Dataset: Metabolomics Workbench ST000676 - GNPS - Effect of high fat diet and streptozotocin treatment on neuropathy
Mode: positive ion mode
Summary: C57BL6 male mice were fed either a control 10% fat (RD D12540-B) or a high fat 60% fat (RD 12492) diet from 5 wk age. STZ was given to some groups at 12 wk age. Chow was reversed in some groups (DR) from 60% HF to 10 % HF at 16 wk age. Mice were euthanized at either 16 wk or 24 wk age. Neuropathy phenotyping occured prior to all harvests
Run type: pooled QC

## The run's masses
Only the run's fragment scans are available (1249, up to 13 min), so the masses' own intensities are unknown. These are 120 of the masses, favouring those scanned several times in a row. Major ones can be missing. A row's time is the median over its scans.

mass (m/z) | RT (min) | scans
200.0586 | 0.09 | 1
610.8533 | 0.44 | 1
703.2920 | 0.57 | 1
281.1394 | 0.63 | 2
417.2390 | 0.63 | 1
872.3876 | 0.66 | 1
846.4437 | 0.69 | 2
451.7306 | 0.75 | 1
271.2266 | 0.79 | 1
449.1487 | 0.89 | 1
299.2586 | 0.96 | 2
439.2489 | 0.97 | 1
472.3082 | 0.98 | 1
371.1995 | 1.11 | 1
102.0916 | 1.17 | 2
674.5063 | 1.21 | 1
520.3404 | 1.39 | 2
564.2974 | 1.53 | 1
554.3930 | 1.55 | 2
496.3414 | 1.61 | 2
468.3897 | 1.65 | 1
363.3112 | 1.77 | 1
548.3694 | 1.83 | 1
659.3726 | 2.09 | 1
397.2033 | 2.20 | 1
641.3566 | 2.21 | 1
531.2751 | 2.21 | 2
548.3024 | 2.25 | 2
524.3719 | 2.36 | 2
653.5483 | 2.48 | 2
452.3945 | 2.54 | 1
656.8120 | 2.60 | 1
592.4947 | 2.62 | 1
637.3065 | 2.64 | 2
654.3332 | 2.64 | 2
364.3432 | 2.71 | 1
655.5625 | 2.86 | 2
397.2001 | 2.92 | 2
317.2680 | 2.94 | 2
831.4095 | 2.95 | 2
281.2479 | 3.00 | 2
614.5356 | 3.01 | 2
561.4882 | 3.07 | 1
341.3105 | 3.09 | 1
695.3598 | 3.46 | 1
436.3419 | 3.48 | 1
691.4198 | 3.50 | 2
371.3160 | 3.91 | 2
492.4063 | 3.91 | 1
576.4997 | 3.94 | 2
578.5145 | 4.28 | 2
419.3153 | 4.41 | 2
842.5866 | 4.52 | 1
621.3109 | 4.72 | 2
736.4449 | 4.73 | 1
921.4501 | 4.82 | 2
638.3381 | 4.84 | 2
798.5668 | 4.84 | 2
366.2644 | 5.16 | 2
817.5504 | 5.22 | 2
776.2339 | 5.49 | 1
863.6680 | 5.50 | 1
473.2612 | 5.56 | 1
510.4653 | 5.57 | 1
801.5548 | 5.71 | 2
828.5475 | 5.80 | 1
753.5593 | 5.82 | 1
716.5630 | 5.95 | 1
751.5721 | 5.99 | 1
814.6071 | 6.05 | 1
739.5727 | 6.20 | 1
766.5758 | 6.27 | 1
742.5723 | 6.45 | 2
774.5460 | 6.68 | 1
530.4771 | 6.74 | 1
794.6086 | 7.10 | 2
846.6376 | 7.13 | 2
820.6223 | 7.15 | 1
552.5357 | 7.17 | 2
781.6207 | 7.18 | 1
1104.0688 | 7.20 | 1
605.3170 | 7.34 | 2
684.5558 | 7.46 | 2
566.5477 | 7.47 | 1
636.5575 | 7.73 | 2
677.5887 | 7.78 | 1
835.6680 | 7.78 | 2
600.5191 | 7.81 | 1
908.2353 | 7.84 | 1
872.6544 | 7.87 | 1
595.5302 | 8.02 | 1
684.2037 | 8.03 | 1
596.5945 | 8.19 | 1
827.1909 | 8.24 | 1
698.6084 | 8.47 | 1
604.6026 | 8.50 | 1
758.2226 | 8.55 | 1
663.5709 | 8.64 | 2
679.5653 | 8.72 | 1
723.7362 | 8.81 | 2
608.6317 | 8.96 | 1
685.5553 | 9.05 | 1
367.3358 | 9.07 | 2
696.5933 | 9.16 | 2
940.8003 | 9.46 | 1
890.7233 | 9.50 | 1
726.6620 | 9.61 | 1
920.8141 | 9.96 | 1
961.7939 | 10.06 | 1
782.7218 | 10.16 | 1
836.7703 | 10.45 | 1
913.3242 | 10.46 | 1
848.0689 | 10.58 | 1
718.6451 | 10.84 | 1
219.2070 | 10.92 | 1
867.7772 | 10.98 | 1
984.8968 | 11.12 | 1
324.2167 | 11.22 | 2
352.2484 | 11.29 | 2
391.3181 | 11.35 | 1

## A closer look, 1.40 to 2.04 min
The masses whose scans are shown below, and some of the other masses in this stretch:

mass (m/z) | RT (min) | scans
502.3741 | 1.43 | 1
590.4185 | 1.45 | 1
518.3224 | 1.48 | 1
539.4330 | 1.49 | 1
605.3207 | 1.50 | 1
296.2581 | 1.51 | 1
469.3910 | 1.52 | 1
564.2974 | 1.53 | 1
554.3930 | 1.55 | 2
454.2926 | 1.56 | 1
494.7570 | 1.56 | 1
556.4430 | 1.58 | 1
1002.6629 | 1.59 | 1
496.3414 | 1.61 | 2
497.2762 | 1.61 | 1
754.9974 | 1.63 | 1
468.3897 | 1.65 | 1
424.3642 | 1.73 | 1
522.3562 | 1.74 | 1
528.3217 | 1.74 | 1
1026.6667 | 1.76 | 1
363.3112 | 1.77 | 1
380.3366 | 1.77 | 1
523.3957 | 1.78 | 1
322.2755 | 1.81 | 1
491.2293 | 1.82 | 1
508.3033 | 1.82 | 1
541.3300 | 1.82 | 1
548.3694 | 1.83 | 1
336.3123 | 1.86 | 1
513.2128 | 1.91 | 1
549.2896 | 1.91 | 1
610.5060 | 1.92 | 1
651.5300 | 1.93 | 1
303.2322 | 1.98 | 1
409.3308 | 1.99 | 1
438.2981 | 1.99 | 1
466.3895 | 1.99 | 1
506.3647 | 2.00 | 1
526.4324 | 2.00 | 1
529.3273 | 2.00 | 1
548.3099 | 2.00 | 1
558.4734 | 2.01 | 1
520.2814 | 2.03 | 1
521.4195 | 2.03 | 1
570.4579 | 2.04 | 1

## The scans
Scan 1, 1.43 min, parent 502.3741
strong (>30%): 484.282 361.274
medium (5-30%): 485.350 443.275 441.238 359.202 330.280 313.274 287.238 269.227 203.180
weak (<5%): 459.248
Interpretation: Ion formula probably C27H52NO7+. This scan alone may not settle the call.

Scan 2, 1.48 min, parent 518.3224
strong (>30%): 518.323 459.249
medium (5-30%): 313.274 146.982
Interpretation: Tentatively the lipid LPC 16:0 (C24H50NO7P, [M+Na]+).
Fragment ions:
- 146.982 = C2H5NaO4P+
- 313.274 = C19H37O3+
- 459.249 = C21H41NaO7P+ (loss of C3H9N)
- 518.323 = C24H50NNaO7P+ precursor

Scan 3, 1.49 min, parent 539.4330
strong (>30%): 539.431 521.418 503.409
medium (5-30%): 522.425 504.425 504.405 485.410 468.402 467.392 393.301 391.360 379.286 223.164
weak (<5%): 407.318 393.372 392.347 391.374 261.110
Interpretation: Ion formula probably C32H59O6+. This scan alone may not settle the call.
Fragment ions:
- 379.286 = C23H39O4+ (loss of C9H20O2)
- 393.301 = C24H41O4+ (loss of C8H18O2)
- 393.372 = C26H49O2+ (loss of C6H10O4)
- 503.409 = C32H55O4+ (loss of 2 H2O)
- 521.418 = C32H57O5+ (loss of H2O)
- 539.431 = C32H59O6+ precursor

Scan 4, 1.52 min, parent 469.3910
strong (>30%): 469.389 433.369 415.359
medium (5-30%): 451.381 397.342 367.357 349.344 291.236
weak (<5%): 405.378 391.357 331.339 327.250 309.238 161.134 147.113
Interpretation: Mass differences fit H2O to 451.381, 2 H2O to 433.369, 3 H2O to 415.359. Ranked ion formulas (unconfirmed): C28H53O5+, score 0.90. If right, neutral C28H52O5, [M+H]+. If C28H53O5+: fragment formulas: 433.369 C28H49O3+, 415.359 C28H47O2+, 391.357 C26H47O2+, 367.357 C24H47O2+. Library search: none.

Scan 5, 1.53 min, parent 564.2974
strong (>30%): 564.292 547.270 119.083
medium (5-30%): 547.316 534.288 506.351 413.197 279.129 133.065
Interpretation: Mass differences fit NH3 to 547.270, CH2O to 534.288. Ranked ion formulas (unconfirmed): C28H47NNaO7S+, score 0.37. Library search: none.

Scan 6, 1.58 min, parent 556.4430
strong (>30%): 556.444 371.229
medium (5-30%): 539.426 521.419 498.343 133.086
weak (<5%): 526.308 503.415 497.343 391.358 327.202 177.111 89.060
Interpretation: Tentatively Octaethylene glycol monododecyl ether, CCCCCCCCCCCCOCCOCCOCCOCCOCCOCCOCCOCCO or a related isomer (C28H58O9, [M+NH4]+).

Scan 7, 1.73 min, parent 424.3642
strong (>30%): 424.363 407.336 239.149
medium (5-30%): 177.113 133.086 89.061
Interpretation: Likely Laureth-5, CCCCCCCCCCCCOCCOCCOCCOCCOCCO or a close isomer (C22H46O6, [M+NH4]+). Likely class: Organooxygen compounds.
Fragment ions:
- 239.149 = C10H23O6+ (loss of C12H27N)
- 407.336 = C22H47O6+ (loss of NH3)
- 424.363 = C22H50NO6+ precursor

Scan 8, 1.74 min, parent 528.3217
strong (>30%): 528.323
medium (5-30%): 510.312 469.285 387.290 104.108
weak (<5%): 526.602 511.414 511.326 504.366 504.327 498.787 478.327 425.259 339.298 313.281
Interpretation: Mass differences fit H2O to 510.312. By mass alone: 104.108 C5H14NO+. Formula: undetermined. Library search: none.

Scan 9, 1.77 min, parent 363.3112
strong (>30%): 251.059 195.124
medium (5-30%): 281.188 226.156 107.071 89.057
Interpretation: Ion formula C20H43O5+; adduct and structure open. This scan alone may not settle the call.

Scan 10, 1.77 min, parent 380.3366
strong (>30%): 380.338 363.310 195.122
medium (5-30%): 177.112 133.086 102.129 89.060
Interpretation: Likely 3,6,9,12-Tetraoxatetracosan-1-ol, CCCCCCCCCCCCOCCOCCOCCOCCO or a close isomer (C20H42O5, [M+NH4]+).
Fragment ions:
- 195.122 = C8H19O5+ (loss of C12H27N)
- 363.310 = C20H43O5+ (loss of NH3)
- 380.338 = C20H46NO5+ precursor

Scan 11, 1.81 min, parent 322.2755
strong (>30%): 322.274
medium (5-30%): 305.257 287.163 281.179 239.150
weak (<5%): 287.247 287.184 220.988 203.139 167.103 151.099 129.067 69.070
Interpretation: Ion formula C20H36NO2+; adduct and structure open. This scan alone may not settle the call.

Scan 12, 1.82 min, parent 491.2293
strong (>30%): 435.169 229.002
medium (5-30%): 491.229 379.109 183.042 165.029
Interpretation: Ion formula probably C23H41O7P2+.
Fragment ions:
- 229.002 = C5H11O6P2+
- 435.169 = C19H33O7P2+ (loss of C4H8)
- 491.229 = C23H41O7P2+ precursor

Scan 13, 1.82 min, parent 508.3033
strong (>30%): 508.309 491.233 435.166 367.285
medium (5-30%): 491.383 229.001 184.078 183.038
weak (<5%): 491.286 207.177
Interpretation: Ion formula C24H47NO8P+; adduct and structure open.

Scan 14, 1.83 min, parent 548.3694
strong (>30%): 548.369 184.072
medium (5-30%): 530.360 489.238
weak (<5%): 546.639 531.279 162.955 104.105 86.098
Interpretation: Ion formula probably C28H55NO7P+. This scan alone may not settle the call.
Fragment ions:
- 530.360 = C28H53NO6P+ (loss of H2O)
- 548.369 = C28H55NO7P+ precursor

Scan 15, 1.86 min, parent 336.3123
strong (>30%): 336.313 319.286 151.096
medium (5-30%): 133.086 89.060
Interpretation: Likely Triethylene Glycol Monododecyl Ether, CCCCCCCCCCCCOCCOCCOCCO or a close isomer (C18H38O4, [M+NH4]+). Likely class: Organooxygen compounds.
Fragment ions:
- 151.096 = C6H15O4+ (loss of C12H27N)
- 319.286 = C18H39O4+ (loss of NH3)
- 336.313 = C18H42NO4+ precursor

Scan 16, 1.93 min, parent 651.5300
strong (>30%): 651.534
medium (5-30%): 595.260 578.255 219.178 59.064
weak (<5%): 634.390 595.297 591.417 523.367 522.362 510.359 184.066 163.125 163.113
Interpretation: Ion formula probably C38H71N2O6+. Another ion of the same compound would help confirm this.

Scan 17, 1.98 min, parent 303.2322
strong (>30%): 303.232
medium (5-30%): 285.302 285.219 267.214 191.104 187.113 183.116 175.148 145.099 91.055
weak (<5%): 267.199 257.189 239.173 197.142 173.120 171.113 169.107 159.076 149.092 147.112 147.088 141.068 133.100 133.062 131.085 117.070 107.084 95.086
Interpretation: Ion formula C20H31O2+; adduct and structure open.

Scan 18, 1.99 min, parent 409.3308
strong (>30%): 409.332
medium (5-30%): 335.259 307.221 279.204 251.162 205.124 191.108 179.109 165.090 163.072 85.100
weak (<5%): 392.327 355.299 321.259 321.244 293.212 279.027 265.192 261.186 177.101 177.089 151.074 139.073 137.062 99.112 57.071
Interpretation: Mass differences fit 3 H2O to 355.299. By mass alone: 57.071 C4H9+. Formula: undetermined. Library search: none.

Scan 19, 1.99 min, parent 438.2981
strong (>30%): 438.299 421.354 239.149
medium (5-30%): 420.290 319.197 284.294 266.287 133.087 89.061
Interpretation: Ion formula C21H45NO6P+; adduct and structure open. This scan alone may not settle the call.

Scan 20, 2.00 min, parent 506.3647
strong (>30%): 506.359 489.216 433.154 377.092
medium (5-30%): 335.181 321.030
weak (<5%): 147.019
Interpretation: Ion formula probably C26H53NO6P+. Some main peaks are unassigned, so the spectrum may be mixed.

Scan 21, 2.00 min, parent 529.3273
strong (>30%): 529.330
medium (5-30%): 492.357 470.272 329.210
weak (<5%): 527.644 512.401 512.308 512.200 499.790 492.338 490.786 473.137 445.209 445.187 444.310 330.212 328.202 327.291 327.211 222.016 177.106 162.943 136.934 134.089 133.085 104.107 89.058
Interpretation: Ion formula probably C26H51NaO7P+. Another ion of the same compound would help confirm this.

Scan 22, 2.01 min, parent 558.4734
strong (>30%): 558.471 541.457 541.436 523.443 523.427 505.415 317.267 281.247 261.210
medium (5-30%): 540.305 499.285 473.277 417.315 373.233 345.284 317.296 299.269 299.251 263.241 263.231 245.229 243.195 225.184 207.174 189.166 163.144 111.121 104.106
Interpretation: Ion formula probably C32H64NO6+. This scan alone may not settle the call.

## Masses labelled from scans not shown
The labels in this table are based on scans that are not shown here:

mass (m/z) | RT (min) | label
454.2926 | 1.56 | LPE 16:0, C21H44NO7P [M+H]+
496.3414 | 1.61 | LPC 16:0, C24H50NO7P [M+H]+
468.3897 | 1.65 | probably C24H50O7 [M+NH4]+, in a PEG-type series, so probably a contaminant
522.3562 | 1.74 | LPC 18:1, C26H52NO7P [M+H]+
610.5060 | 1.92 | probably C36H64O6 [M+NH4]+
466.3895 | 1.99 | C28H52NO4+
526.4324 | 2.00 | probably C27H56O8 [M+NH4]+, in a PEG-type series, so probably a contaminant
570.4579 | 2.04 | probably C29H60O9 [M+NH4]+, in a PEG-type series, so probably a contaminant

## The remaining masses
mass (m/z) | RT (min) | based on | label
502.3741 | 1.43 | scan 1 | tentatively C27H52NO7+
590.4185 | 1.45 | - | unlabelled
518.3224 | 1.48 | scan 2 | tentatively LPC 16:0, C24H50NO7P [M+Na]+
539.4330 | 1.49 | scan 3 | tentatively C32H59O6+
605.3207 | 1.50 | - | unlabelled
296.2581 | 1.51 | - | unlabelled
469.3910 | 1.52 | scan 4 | unlabelled
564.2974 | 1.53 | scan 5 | unlabelled
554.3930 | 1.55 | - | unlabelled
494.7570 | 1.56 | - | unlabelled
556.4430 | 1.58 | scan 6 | tentatively Octaethylene glycol monododecyl ether or an isomer, C28H58O9 [M+NH4]+, usually a lab contaminant
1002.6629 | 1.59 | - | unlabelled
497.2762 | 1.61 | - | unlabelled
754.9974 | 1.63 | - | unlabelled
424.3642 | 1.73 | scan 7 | likely Laureth-5 or an isomer, C22H46O6 [M+NH4]+, usually a lab contaminant
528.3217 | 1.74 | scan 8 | unlabelled
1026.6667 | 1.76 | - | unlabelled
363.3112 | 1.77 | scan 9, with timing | probably [M+H]+ of the molecule that gives 380.3366 (likely 3,6,9,12-Tetraoxatetracosan-1-ol or an isomer), usually a lab contaminant
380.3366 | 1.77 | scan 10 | likely 3,6,9,12-Tetraoxatetracosan-1-ol or an isomer, C20H42O5 [M+NH4]+, usually a lab contaminant
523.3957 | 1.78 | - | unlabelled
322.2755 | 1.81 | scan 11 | probably C20H36NO2+
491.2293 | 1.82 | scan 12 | tentatively C23H41O7P2+
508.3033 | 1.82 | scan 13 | probably C24H47NO8P+
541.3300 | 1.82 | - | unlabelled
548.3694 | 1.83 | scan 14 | tentatively C28H55NO7P+
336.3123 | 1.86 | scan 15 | likely Triethylene Glycol Monododecyl Ether or an isomer, C18H38O4 [M+NH4]+, usually a lab contaminant
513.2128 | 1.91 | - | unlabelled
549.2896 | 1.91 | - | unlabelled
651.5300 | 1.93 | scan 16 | tentatively C38H71N2O6+
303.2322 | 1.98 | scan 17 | probably C20H31O2+
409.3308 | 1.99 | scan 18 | unlabelled
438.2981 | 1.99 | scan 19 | probably C21H45NO6P+
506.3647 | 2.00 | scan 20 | tentatively C26H53NO6P+ (the spectrum may be mixed)
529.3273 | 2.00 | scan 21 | tentatively C26H51NaO7P+
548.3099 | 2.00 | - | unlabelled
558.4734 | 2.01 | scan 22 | tentatively C32H64NO6+
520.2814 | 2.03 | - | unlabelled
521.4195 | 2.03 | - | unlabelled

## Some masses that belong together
- At 1.77 min, 2 masses probably come from one molecule, likely 3,6,9,12-Tetraoxatetracosan-1-ol or an isomer (C20H42O5), usually a lab contaminant: 380.3366 [M+NH4]+ and 363.3112 [M+H]+.